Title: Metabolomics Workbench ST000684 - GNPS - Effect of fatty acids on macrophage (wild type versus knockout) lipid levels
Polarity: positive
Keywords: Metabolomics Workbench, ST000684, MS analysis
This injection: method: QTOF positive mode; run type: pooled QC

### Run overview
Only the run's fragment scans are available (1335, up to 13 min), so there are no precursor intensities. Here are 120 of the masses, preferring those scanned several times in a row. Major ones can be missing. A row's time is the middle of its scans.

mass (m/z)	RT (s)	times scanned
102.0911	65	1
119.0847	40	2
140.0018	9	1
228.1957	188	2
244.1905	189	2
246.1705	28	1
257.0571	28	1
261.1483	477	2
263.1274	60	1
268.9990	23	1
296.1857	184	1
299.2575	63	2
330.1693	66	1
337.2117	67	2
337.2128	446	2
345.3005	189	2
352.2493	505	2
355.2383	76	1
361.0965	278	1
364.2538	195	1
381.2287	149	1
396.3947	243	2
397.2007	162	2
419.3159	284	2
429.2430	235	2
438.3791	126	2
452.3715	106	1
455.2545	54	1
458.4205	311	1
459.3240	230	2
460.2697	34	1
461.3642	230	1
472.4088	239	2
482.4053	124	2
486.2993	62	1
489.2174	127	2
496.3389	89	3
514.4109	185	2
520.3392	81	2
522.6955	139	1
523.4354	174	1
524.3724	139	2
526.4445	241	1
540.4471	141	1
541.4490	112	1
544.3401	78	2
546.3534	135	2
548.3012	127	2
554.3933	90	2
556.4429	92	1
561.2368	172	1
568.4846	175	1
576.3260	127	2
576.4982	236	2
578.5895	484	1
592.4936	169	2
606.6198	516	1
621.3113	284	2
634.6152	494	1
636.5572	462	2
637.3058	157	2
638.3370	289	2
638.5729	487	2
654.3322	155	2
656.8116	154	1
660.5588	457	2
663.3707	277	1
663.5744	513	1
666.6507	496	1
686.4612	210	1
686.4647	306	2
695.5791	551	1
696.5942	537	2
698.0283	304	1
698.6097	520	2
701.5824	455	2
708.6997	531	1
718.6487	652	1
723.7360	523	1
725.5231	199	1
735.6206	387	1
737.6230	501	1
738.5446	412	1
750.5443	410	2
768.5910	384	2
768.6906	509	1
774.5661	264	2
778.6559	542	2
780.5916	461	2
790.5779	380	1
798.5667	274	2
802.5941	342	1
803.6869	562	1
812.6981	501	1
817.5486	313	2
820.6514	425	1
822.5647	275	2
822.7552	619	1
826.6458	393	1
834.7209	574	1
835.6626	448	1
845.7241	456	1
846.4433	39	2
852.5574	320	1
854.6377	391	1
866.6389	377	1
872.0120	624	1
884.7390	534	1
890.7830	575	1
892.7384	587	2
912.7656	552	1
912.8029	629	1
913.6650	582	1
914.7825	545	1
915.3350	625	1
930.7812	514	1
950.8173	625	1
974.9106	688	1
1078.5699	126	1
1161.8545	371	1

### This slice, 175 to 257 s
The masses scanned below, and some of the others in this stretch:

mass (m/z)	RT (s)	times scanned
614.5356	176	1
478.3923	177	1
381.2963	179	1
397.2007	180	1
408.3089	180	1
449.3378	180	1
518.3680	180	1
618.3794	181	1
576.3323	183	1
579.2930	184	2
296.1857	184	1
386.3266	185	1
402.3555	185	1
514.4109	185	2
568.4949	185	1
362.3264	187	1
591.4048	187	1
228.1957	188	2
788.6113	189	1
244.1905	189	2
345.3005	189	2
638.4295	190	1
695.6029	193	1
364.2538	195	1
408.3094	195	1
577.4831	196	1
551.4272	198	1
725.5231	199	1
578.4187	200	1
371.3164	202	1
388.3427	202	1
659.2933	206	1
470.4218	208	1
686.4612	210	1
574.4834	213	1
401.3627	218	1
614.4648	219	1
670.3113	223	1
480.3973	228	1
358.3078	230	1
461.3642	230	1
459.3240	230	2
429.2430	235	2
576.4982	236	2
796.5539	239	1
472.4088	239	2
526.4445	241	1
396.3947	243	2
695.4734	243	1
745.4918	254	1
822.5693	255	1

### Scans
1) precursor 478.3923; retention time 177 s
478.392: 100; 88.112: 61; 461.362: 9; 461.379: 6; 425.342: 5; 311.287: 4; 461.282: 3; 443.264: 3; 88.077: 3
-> Small ions: 88.112 C5H14N+. Candidate ion formulas, none certain: C26H56NO4S+ 0.28; C29H52NO4+ 0.27. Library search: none.

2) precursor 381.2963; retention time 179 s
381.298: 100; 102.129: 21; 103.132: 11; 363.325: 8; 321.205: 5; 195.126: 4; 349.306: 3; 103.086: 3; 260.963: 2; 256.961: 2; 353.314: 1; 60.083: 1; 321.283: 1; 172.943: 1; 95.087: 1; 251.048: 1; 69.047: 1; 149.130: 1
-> Small ions: 103.086 C4H11N2O+, 102.129 C6H16N+. Formula: undetermined. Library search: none.

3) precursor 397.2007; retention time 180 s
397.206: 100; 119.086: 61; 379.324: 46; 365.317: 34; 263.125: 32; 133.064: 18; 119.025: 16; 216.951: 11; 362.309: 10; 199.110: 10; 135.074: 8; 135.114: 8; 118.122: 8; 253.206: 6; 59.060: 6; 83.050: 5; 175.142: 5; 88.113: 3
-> Small ions: 119.086 C9H11+, 118.122 C6H16NO+, 83.050 C5H7O+, 59.060 C2H7N2+. Formula: undetermined. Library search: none.

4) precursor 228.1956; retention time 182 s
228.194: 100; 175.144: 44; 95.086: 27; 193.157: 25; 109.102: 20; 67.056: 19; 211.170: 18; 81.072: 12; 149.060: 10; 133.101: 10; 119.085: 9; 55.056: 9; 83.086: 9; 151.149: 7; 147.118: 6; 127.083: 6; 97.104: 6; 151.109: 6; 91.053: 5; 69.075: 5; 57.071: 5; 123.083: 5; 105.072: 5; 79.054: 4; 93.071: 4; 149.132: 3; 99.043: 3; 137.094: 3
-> Composition C13H26NO2+; not identified further. A better scan would help confirm this.

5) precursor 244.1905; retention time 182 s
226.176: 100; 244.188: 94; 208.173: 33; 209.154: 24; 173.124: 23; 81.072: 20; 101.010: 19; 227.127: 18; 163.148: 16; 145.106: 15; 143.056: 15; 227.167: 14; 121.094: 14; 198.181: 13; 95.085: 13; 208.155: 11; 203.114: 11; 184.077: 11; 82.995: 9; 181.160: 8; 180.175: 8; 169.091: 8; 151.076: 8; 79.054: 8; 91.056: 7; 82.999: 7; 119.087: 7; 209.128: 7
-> Small ions: 95.085 C7H11+. Formula: undetermined. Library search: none.

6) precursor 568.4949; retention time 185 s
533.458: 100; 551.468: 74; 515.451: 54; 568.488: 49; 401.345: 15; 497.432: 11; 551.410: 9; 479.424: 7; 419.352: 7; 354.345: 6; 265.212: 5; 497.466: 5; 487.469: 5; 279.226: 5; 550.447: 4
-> Tentative composition C34H66NO5+.
Peak assignments:
568.488 = C34H66NO5+ precursor
551.468 = C34H63O5+ (NH3 lost)
533.458 = C34H61O4+ (H2O + NH3 lost)
497.432 = C34H57O2+
487.469 = C30H63O4+ (C4H3NO lost)
479.424 = C34H55O+

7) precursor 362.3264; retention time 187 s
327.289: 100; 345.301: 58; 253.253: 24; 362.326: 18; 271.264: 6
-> Probably MG 17:0, C20H40O4, as [M+NH4]+.
Peak assignments:
362.326 = C20H44NO4+ precursor
345.301 = C20H41O4+ (NH3 lost)
327.289 = C20H39O3+ (H2O + NH3 lost)
271.264 = C17H35O2+ (C3H9NO2 lost)
253.253 = C17H33O+

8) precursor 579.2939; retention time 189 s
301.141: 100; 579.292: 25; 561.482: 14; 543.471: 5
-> Composition C32H44NaO8+; not identified further.

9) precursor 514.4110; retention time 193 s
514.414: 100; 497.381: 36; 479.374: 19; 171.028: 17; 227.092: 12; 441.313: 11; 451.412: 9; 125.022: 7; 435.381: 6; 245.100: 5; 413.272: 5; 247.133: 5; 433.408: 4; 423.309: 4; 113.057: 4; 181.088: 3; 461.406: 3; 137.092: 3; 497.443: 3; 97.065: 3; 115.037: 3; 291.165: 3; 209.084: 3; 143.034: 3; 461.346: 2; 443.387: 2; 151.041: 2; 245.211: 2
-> Neutral losses: NH3 to 497.381, H2O + NH3 to 479.374. Small ions: 97.065 C6H9O+. Formula: undetermined. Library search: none.

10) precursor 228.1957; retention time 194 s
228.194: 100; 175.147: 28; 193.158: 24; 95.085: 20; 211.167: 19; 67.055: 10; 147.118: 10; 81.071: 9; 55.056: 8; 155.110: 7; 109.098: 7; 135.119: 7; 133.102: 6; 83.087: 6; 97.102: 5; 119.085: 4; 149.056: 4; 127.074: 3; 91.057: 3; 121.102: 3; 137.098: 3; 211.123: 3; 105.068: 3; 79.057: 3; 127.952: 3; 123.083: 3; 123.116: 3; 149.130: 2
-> Composition C13H26NO2+; not identified further.
Peak assignments:
228.194 = C13H26NO2+ precursor
193.158 = C13H21O+ (H2O + NH3 lost)
175.147 = C13H19+ (2 H2O + NH3 lost)
133.102 = C10H13+
127.074 = C7H11O2+
123.116 = C9H15+
121.102 = C9H13+
119.085 = C9H11+
95.085 = C7H11+
81.071 = C6H9+
67.055 = C5H7+

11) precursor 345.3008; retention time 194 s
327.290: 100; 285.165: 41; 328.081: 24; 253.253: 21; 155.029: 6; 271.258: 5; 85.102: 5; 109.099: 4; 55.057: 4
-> Comes out with scan 7, and the two masses fit one molecule, C20H40O4, as [M+NH4]+ there and [M+H]+ here. Tentatively the lipid MG 17:0 (C20H40O4, [M+H]+).
Peak assignments:
327.290 = C20H39O3+ (H2O lost)
253.253 = C17H33O+ (C3H8O3 lost)
85.102 = C6H13+

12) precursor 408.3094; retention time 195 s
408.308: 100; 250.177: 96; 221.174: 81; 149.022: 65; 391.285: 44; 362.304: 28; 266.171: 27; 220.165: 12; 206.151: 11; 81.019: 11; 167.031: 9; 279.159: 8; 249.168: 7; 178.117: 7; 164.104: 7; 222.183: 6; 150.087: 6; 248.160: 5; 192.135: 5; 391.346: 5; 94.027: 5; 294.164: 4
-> Composition C24H42NO4+; not identified further. A better scan would help confirm this.
Peak assignments:
408.308 = C24H42NO4+ precursor
391.285 = C24H39O4+ (NH3 lost)
362.304 = C23H40NO2+ (CH2O2 lost)
279.159 = C16H23O4+
221.174 = C11H25O4+
149.022 = C8H5O3+

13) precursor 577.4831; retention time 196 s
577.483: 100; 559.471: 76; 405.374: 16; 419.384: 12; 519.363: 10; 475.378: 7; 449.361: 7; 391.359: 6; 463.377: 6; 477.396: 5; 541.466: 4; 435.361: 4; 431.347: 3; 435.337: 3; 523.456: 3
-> Tentative composition C36H65O5+.
Peak assignments:
577.483 = C36H65O5+ precursor
559.471 = C36H63O4+ (H2O lost)
477.396 = C30H53O4+
475.378 = C30H51O4+
463.377 = C29H51O4+
449.361 = C28H49O4+
405.374 = C27H49O2+
391.359 = C26H47O2+
Ranked candidates for C36H64O5 [M+H]+:
CC1CC(C)(C)C2CCC3(C)C(CCC4C5(C)CCC(C(C)C(O)CC(O)C(O)C(O)CO)C5CCC43C)C2(C)C1 (7%)
COCC(O)CC1CCCC(C2CCC(C)C3C(O)C4C(C)C5(C)C(O)C(C(C)O)C(C)CC5(C)CC4(C)CC23)C1 (4%)
something else (89%)

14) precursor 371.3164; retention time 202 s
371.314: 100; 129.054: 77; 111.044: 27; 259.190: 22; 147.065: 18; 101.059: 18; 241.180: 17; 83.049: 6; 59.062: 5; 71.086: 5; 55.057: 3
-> Composition C22H43O4+; not identified further.
Peak assignments:
371.314 = C22H43O4+ precursor
259.190 = C14H27O4+
241.180 = C14H25O3+
147.065 = C6H11O4+
129.054 = C6H9O3+
111.044 = C6H7O2+
101.059 = C5H9O2+
83.049 = C5H7O+

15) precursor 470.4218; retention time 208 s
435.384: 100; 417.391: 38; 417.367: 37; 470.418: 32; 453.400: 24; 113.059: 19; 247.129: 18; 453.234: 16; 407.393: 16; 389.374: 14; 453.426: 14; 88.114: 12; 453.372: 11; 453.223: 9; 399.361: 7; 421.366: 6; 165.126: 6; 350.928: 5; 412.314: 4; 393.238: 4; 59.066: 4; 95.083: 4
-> Composition C28H56NO4+; not identified further.

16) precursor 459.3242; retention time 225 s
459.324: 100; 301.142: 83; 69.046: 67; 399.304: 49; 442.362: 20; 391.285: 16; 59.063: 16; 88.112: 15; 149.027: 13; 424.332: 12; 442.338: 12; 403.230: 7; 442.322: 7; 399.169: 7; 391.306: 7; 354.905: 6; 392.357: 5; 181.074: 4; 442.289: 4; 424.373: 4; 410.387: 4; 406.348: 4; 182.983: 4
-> Small ions: 88.112 C5H14N+, 69.046 C3H5N2+. Formula: undetermined. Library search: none.

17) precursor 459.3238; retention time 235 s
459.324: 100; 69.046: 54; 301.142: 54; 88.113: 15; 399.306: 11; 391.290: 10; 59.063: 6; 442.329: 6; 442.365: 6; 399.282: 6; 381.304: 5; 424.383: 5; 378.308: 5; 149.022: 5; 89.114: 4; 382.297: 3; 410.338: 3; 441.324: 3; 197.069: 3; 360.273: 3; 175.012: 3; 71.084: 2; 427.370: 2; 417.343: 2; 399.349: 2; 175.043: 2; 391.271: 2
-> Small ions: 88.113 C5H14N+, 69.046 C3H5N2+. Formula: undetermined. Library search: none.

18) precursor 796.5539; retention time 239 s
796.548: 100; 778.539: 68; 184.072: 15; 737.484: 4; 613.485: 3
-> C44H79NO9P+; most likely C44H78NO9P as [M+H]+. No structure assigned. Likely class: Glycerophospholipids.
Peak assignments:
796.548 = C44H79NO9P+ precursor
778.539 = C44H77NO8P+ (H2O lost)
184.072 = C5H15NO4P+

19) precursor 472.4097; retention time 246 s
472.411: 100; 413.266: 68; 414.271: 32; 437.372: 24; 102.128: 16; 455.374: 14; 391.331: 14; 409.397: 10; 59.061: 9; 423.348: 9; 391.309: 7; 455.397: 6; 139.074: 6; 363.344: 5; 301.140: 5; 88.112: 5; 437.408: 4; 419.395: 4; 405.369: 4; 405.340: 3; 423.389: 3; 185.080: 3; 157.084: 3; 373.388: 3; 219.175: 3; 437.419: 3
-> Neutral losses: H2O + NH3 to 437.372. Small ions: 102.128 C6H16N+, 88.112 C5H14N+, 59.061 C2H7N2+. Formula: undetermined. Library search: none.

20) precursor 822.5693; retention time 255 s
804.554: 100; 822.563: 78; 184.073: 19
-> C46H81NO9P+; most likely C46H80NO9P as [M+H]+. No structure assigned.
Peak assignments:
822.563 = C46H81NO9P+ precursor
804.554 = C46H79NO8P+ (H2O lost)
184.073 = C5H15NO4P+

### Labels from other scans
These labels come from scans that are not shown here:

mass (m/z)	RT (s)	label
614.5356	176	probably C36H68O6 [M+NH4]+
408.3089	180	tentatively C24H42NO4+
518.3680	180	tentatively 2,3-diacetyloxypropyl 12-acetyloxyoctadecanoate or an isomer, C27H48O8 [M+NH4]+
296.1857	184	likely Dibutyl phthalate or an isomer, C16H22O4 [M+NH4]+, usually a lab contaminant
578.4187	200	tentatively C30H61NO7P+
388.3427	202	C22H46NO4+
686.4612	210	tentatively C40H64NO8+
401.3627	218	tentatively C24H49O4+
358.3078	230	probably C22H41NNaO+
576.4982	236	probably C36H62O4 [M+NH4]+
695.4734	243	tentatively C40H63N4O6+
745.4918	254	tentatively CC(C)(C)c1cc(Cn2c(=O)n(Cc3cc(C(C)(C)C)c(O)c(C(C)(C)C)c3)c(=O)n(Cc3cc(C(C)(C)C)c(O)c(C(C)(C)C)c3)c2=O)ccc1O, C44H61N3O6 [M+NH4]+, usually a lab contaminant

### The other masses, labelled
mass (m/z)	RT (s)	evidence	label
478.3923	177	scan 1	unknown
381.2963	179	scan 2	unknown
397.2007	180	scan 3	unknown
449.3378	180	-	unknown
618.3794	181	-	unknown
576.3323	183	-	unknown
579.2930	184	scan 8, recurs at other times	C32H44NaO8+ (perhaps background, or a peak's tail)
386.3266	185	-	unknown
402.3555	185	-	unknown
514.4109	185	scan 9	unknown
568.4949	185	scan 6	tentatively C34H66NO5+
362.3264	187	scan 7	likely MG 17:0, C20H40O4 [M+NH4]+
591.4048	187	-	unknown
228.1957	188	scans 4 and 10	probably C13H26NO2+
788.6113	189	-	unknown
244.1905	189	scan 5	unknown
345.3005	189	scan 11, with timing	probably [M+H]+ of the molecule that gives 362.3264 (likely MG 17:0)
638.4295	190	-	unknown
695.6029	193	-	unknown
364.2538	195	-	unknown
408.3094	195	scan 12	probably C24H42NO4+
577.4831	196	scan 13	tentatively C36H65O5+
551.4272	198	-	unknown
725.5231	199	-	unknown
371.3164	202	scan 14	C22H43O4+
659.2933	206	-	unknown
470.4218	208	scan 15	probably C28H56NO4+
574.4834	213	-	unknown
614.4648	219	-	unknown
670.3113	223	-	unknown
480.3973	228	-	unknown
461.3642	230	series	likely an ethoxylated polymer, one of a series 44.026 Da apart in neutral mass
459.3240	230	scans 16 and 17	unknown
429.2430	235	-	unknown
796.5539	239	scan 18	probably C44H78NO9P [M+H]+
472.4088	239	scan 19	unknown
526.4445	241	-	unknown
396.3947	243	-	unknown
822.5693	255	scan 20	probably C46H80NO9P [M+H]+

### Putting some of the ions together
- At 187 s, 2 masses probably come from one molecule, likely MG 17:0 (C20H40O4): 362.3264 [M+NH4]+ and 345.3005 [M+H]+.